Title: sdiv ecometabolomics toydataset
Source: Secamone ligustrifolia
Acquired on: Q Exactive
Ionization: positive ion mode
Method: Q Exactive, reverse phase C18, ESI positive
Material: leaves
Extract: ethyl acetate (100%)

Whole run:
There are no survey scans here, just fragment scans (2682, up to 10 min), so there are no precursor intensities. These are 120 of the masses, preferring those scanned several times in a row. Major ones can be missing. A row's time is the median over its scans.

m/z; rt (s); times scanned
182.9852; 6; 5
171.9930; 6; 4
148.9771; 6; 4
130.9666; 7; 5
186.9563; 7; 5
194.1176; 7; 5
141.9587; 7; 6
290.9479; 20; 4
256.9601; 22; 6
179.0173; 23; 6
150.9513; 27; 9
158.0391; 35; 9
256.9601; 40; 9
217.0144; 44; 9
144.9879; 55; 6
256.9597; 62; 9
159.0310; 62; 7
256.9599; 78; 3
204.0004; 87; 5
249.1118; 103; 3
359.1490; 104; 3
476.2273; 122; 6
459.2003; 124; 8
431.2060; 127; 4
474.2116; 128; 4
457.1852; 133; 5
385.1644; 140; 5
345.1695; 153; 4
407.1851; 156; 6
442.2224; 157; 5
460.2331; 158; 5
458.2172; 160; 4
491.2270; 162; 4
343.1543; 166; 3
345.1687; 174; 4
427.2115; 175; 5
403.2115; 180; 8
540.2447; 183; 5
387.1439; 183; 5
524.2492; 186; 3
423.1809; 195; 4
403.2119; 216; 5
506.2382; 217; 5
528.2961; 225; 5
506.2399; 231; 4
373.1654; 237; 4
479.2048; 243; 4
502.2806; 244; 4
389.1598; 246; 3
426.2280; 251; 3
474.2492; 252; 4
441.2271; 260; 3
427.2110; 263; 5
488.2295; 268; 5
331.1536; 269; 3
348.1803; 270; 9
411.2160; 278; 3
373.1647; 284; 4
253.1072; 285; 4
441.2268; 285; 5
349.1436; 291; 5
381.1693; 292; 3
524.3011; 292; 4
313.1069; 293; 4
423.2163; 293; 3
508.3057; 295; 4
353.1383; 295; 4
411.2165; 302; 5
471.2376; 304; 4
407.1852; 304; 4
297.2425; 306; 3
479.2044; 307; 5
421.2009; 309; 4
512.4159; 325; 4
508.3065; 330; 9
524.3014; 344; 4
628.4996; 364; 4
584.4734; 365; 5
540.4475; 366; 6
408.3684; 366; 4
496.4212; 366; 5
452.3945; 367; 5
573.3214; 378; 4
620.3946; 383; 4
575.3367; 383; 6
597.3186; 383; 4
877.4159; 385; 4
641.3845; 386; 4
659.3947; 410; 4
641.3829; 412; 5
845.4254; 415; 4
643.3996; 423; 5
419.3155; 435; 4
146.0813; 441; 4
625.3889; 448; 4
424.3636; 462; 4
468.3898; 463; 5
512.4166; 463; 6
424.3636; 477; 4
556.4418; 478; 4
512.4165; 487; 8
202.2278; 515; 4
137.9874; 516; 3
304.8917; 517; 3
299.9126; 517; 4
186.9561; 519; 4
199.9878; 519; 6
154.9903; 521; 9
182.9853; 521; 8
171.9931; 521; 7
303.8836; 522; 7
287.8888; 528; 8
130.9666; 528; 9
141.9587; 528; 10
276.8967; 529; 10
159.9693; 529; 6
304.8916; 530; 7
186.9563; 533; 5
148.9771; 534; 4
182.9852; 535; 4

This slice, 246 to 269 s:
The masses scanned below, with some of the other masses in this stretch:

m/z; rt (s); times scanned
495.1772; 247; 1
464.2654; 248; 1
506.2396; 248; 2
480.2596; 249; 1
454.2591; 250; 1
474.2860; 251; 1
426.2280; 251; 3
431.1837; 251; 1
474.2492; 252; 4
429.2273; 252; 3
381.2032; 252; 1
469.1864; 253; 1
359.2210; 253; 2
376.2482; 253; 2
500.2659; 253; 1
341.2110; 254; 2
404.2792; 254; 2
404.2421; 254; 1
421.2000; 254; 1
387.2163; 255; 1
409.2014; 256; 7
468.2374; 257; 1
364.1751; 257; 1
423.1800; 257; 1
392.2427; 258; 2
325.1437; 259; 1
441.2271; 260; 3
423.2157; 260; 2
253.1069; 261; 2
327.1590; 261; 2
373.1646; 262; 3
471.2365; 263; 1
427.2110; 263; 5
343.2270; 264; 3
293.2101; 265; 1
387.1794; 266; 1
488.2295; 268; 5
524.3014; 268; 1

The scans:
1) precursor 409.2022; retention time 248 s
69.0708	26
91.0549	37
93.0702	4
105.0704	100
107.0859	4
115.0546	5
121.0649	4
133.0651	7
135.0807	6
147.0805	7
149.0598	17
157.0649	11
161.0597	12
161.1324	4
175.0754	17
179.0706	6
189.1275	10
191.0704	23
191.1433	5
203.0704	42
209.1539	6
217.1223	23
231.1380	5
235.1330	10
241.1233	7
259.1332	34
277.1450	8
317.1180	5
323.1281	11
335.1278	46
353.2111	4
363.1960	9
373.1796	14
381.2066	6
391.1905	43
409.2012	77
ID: C25H29O5+; most likely C25H28O5 as [M+H]+. No structure assigned. (p = 0.85).
Peak formulas, by exact mass:
  409.2012 = C25H29O5+ precursor
  391.1905 = C25H27O4+
  381.2066 = C24H29O4+
  363.1960 = C24H27O3+
  335.1278 = C21H19O4+
  323.1281 = C20H19O4+
  277.1450 = C16H21O4+
  259.1332 = C16H19O3+
  241.1233 = C16H17O2+
  235.1330 = C14H19O3+
  231.1380 = C15H19O2+
  217.1223 = C14H17O2+
  209.1539 = C13H21O2+
  203.0704 = C12H11O3+
  191.1433 = C13H19O+
  191.0704 = C11H11O3+
  189.1275 = C13H17O+
  179.0706 = C10H11O3+
  175.0754 = C11H11O2+
  161.0597 = C10H9O2+
  157.0649 = C11H9O+
  149.0598 = C9H9O2+
  147.0805 = C10H11O+
  135.0807 = C9H11O+
  133.0651 = C9H9O+
  121.0649 = C8H9O+
  115.0546 = C9H7+
  105.0704 = C8H9+
  91.0549 = C7H7+
  69.0708 = C5H9+

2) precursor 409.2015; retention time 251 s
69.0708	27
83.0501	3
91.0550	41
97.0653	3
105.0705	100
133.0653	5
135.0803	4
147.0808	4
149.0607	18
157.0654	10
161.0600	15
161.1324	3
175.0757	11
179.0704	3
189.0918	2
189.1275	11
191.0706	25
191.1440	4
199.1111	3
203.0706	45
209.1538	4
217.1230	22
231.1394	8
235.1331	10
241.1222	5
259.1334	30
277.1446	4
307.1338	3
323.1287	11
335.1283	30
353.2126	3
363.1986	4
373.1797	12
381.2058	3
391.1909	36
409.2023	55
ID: The ion is C25H29O5+. (p = 1.00).
Peak formulas, by exact mass:
  409.2023 = C25H29O5+ precursor
  391.1909 = C25H27O4+
  335.1283 = C21H19O4+
  323.1287 = C20H19O4+
  259.1334 = C16H19O3+
  235.1331 = C14H19O3+
  231.1394 = C15H19O2+
  217.1230 = C14H17O2+
  203.0706 = C12H11O3+
  191.1440 = C13H19O+
  191.0706 = C11H11O3+
  189.1275 = C13H17O+
  175.0757 = C11H11O2+
  161.0600 = C10H9O2+
  157.0654 = C11H9O+
  149.0607 = C9H9O2+
  147.0808 = C10H11O+
  135.0803 = C9H11O+
  133.0653 = C9H9O+
  105.0705 = C8H9+
  91.0550 = C7H7+
  69.0708 = C5H9+

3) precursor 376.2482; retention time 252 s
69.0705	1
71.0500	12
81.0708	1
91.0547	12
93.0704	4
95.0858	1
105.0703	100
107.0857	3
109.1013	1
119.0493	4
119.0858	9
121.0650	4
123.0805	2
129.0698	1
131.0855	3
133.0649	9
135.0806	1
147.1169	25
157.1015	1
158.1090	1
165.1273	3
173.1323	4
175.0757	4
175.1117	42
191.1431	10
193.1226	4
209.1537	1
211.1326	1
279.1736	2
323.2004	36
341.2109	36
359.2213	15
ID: C22H34NO4+; most likely C22H30O4 as [M+NH4]+. No structure assigned. (p = 0.86).
Peak formulas, by exact mass:
  191.1431 = C13H19O+
  175.1117 = C12H15O+
  173.1323 = C13H17+
  147.1169 = C11H15+
  133.0649 = C9H9O+
  121.0650 = C8H9O+
  119.0858 = C9H11+
  119.0493 = C8H7O+
  105.0703 = C8H9+
  91.0547 = C7H7+
  71.0500 = C4H7O+

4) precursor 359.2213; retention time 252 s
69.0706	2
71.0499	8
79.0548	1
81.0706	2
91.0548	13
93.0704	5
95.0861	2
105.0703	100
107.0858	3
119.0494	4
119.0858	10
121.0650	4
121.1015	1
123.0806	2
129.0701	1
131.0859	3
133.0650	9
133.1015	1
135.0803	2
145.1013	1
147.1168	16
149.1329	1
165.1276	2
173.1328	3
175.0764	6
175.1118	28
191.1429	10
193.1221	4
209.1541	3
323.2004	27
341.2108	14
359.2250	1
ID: Elutes with scan 3, and together they fit one molecule, C22H30O4, as [M+NH4]+ there and [M+H]+ here. The ion is then C22H31O4+.
Peak formulas, by exact mass:
  359.2250 = C22H31O4+ precursor
  191.1429 = C13H19O+
  175.1118 = C12H15O+
  175.0764 = C11H11O2+
  147.1168 = C11H15+
  133.0650 = C9H9O+
  119.0858 = C9H11+
  105.0703 = C8H9+
  93.0704 = C7H9+
  91.0548 = C7H7+
  71.0499 = C4H7O+

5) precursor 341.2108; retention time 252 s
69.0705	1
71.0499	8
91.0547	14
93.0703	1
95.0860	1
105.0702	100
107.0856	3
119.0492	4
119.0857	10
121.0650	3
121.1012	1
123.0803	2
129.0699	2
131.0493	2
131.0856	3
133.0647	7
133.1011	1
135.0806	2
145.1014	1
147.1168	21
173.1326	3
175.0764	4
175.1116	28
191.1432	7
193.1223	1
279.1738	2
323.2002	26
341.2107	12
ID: Comes out with scan 3, and together they fit one molecule, C22H30O4, as [M+NH4]+ there and [M+H-H2O]+ here. That would make the ion C22H29O3+.
Peak formulas, by exact mass:
  341.2107 = C22H29O3+ precursor
  191.1432 = C13H19O+
  175.1116 = C12H15O+
  147.1168 = C11H15+
  133.0647 = C9H9O+
  119.0857 = C9H11+
  119.0492 = C8H7O+
  105.0702 = C8H9+
  91.0547 = C7H7+
  71.0499 = C4H7O+

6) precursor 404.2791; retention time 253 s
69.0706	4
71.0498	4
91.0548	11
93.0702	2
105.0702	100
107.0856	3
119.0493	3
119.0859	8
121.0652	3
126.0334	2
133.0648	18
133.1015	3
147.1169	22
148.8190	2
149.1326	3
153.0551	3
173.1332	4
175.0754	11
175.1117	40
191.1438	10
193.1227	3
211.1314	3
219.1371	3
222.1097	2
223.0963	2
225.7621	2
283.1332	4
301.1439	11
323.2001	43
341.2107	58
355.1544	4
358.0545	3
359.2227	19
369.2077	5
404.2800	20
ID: Ion formula probably C24H38NO4+. (p = 0.63).
Peak formulas, by exact mass:
  404.2800 = C24H38NO4+ precursor
  359.2227 = C22H31O4+
  191.1438 = C13H19O+
  175.1117 = C12H15O+
  175.0754 = C11H11O2+
  147.1169 = C11H15+
  133.0648 = C9H9O+
  119.0859 = C9H11+
  105.0702 = C8H9+
  91.0548 = C7H7+
  71.0498 = C4H7O+

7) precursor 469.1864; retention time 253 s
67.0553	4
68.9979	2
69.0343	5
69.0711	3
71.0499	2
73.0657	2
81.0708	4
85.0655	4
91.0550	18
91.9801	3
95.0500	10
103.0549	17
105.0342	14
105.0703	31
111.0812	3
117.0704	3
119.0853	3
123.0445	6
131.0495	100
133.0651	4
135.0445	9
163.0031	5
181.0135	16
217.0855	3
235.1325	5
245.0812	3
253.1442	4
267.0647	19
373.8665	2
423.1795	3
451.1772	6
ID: Ion formula probably C26H29O8+. (p = 0.81).
Peak formulas, by exact mass:
  451.1772 = C26H27O7+
  181.0135 = C8H5O5+
  135.0445 = C8H7O2+
  133.0651 = C9H9O+
  131.0495 = C9H7O+
  123.0445 = C7H7O2+
  105.0703 = C8H9+
  105.0342 = C7H5O+
  103.0549 = C8H7+
  95.0500 = C6H7O+
  91.0550 = C7H7+
  81.0708 = C6H9+
  69.0343 = C4H5O+

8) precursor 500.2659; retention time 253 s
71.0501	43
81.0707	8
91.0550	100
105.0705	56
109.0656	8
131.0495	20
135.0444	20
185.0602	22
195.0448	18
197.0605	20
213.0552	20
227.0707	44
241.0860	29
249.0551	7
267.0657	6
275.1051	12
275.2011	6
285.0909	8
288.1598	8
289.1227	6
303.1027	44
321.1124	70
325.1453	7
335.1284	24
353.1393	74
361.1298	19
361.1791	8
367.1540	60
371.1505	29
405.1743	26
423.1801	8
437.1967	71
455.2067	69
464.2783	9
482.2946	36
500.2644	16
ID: Low-mass fragments fit 109.0656 C7H9O+, 105.0705 C8H9+, 91.0550 C7H7+, 81.0707 C6H9+. No confident formula. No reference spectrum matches.

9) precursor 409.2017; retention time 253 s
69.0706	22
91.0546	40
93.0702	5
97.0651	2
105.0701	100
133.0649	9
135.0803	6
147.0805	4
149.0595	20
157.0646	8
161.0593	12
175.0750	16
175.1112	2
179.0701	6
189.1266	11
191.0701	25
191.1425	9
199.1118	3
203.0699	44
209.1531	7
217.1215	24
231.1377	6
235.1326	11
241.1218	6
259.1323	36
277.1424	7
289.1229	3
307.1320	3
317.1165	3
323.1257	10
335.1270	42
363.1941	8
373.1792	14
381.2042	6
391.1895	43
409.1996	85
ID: Low-mass fragments fit 105.0701 C8H9+, 91.0546 C7H7+, 69.0706 C5H9+. No confident formula. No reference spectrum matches.

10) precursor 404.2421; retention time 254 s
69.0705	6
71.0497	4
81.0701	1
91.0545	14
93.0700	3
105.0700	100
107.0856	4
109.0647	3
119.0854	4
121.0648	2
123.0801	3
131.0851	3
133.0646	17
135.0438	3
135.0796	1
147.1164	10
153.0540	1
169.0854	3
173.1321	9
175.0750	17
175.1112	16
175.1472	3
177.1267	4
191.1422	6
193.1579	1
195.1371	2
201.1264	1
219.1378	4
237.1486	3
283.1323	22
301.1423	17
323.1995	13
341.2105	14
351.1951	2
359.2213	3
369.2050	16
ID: Low-mass fragments fit 105.0700 C8H9+, 91.0545 C7H7+, 69.0705 C5H9+. No confident formula. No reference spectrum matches.

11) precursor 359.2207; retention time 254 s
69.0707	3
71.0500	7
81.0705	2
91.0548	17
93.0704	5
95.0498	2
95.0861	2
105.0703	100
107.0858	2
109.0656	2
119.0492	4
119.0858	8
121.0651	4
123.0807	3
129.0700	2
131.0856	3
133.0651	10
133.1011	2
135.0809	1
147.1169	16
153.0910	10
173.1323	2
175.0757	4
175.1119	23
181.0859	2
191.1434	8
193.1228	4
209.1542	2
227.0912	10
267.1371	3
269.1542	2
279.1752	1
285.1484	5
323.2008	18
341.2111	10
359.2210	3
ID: Elutes with scan 3, and together they fit one molecule, C22H30O4, as [M+NH4]+ there and [M+H]+ here. That would make the ion C22H31O4+.
Peak formulas, by exact mass:
  359.2210 = C22H31O4+ precursor
  341.2111 = C22H29O3+
  323.2008 = C22H27O2+
  191.1434 = C13H19O+
  175.1119 = C12H15O+
  175.0757 = C11H11O2+
  153.0910 = C9H13O2+
  147.1169 = C11H15+
  133.0651 = C9H9O+
  121.0651 = C8H9O+
  119.0858 = C9H11+
  105.0703 = C8H9+
  93.0704 = C7H9+
  91.0548 = C7H7+
  71.0500 = C4H7O+

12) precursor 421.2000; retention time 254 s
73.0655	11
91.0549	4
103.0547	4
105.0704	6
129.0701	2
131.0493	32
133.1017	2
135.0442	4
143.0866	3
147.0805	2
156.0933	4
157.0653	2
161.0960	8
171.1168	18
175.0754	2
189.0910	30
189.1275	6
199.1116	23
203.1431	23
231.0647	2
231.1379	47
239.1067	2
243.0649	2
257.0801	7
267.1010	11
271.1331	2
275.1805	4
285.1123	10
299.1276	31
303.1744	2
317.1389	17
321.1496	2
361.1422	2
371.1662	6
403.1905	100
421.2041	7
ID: Ion formula probably C26H29O5+. This ion alone may not settle the call. (p = 0.69).
Peak formulas, by exact mass:
  421.2041 = C26H29O5+ precursor
  403.1905 = C26H27O4+
  371.1662 = C25H23O3+
  317.1389 = C18H21O5+
  285.1123 = C17H17O4+
  275.1805 = C21H23+
  231.1379 = C15H19O2+
  203.1431 = C14H19O+
  199.1116 = C14H15O+
  189.1275 = C13H17O+
  189.0910 = C12H13O2+
  171.1168 = C13H15+
  161.0960 = C11H13O+
  131.0493 = C9H7O+
  105.0704 = C8H9+
  91.0549 = C7H7+
  73.0655 = C4H9O+

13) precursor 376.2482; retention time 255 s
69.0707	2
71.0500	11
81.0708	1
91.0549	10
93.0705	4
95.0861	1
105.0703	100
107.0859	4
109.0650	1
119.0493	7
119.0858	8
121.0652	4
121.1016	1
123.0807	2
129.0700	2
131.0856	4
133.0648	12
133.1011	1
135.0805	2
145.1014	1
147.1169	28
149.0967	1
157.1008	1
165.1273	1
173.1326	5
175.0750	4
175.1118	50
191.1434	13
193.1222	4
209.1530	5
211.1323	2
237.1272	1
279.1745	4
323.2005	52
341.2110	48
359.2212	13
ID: The ion is C22H34NO4+. (p = 1.00).
Peak formulas, by exact mass:
  323.2005 = C22H27O2+
  191.1434 = C13H19O+
  175.1118 = C12H15O+
  173.1326 = C13H17+
  147.1169 = C11H15+
  133.0648 = C9H9O+
  121.0652 = C8H9O+
  119.0858 = C9H11+
  119.0493 = C8H7O+
  105.0703 = C8H9+
  93.0705 = C7H9+
  91.0549 = C7H7+
  71.0500 = C4H7O+

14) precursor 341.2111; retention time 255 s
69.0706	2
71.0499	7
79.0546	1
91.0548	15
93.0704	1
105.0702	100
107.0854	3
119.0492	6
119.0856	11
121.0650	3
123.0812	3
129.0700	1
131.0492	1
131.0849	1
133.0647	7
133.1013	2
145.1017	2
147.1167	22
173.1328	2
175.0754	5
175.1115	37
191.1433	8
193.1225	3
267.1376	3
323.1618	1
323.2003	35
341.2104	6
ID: Appears at about the same time as scan 3, and together they fit one molecule, C22H30O4, as [M+NH4]+ there and [M+H-H2O]+ here. So this ion is probably C22H29O3+.
Peak formulas, by exact mass:
  341.2104 = C22H29O3+ precursor
  191.1433 = C13H19O+
  175.1115 = C12H15O+
  175.0754 = C11H11O2+
  147.1167 = C11H15+
  133.0647 = C9H9O+
  119.0856 = C9H11+
  119.0492 = C8H7O+
  105.0702 = C8H9+
  91.0548 = C7H7+
  71.0499 = C4H7O+

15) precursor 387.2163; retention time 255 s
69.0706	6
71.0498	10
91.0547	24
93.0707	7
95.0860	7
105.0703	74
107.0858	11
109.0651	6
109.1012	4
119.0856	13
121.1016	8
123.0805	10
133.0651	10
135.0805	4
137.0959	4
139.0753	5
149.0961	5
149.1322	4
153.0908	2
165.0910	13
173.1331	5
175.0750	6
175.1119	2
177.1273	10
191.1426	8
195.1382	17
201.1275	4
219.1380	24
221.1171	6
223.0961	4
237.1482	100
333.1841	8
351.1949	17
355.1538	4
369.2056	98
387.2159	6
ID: C23H31O5+; most likely C23H30O5 as [M+H]+. No structure assigned.

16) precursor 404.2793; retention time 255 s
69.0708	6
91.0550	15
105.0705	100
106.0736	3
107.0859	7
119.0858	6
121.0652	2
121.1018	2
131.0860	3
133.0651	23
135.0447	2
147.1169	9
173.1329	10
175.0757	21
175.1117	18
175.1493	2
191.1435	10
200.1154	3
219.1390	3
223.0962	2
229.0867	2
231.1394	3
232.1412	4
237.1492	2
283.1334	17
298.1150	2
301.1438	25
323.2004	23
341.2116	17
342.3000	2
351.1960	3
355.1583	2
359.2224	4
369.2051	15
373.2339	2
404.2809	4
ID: Ion formula probably C24H38NO4+. (p = 0.63).
Peak formulas, by exact mass:
  404.2809 = C24H38NO4+ precursor
  341.2116 = C22H29O3+
  191.1435 = C13H19O+
  175.1117 = C12H15O+
  175.0757 = C11H11O2+
  173.1329 = C13H17+
  147.1169 = C11H15+
  133.0651 = C9H9O+
  119.0858 = C9H11+
  107.0859 = C8H11+
  105.0705 = C8H9+
  91.0550 = C7H7+
  69.0708 = C5H9+

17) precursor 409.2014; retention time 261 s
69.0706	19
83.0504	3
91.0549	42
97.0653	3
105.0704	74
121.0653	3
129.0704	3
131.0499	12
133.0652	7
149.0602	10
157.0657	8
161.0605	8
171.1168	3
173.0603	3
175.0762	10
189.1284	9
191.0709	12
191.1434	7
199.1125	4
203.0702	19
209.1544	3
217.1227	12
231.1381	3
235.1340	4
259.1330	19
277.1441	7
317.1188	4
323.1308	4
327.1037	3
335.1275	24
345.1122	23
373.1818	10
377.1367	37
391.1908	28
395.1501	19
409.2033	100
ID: C25H29O5+; most likely C25H28O5 as [M+H]+. No structure assigned. (p = 0.82).
Peak formulas, by exact mass:
  409.2033 = C25H29O5+ precursor
  391.1908 = C25H27O4+
  373.1818 = C25H25O3+
  277.1441 = C16H21O4+
  259.1330 = C16H19O3+
  235.1340 = C14H19O3+
  217.1227 = C14H17O2+
  203.0702 = C12H11O3+
  199.1125 = C14H15O+
  191.1434 = C13H19O+
  191.0709 = C11H11O3+
  189.1284 = C13H17O+
  175.0762 = C11H11O2+
  161.0605 = C10H9O2+
  157.0657 = C11H9O+
  149.0602 = C9H9O2+
  133.0652 = C9H9O+
  131.0499 = C9H7O+
  105.0704 = C8H9+
  97.0653 = C6H9O+
  91.0549 = C7H7+
  69.0706 = C5H9+

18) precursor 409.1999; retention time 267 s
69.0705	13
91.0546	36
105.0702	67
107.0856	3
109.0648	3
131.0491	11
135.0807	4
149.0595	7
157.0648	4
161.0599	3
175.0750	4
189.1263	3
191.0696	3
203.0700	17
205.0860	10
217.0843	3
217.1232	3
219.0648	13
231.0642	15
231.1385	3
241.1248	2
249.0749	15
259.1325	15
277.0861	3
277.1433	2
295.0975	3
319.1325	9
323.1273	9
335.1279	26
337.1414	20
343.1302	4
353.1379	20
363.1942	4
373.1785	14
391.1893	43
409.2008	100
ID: Ion formula probably C25H29O5+. This ion alone may not settle the call.

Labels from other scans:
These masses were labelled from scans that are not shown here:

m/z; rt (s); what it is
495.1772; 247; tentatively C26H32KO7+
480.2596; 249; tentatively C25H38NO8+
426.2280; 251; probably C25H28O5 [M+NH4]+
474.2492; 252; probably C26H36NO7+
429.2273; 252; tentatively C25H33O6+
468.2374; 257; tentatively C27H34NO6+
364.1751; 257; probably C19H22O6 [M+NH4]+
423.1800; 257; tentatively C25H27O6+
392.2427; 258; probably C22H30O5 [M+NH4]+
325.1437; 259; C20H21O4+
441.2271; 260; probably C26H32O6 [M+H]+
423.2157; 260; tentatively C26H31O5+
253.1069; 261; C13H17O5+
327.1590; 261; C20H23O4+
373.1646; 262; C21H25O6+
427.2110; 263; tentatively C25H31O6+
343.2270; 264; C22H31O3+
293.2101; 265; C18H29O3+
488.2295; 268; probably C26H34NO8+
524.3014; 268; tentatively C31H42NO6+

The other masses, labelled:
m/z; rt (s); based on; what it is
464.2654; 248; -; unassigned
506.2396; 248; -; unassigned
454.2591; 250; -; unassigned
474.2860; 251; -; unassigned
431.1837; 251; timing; probably [M+Na]+ of the molecule that gives 426.2280 (C25H28O5)
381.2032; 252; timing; probably [M+Na]+ of the molecule that gives 376.2482 (C22H30O4)
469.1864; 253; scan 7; tentatively C26H29O8+
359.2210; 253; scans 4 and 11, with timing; probably [M+H]+ of the molecule that gives 376.2482 (C22H30O4)
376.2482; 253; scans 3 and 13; probably C22H30O4 [M+NH4]+
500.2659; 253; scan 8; unassigned
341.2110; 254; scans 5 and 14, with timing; probably [M+H-H2O]+ of the molecule that gives 376.2482 (C22H30O4)
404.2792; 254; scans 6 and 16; tentatively C24H38NO4+
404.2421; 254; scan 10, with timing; probably [M+NH4]+ of the molecule that gives 387.2163 (C23H30O5)
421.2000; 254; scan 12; tentatively C26H29O5+
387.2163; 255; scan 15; probably C23H30O5 [M+H]+
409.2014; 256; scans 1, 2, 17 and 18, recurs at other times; probably C25H28O5 [M+H]+ (perhaps background, or a peak's tail)
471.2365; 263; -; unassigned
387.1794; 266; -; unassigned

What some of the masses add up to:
- At 251 s, 2 masses probably come from one molecule, C25H28O5: 426.2280 [M+NH4]+ and 431.1837 [M+Na]+.
- At 253 s, 4 masses probably come from one molecule, C22H30O4: 376.2482 [M+NH4]+, 359.2210 [M+H]+, 381.2032 [M+Na]+ and 341.2110 [M+H-H2O]+.
- At 255 s, 2 masses probably come from one molecule, C23H30O5: 387.2163 [M+H]+ and 404.2421 [M+NH4]+.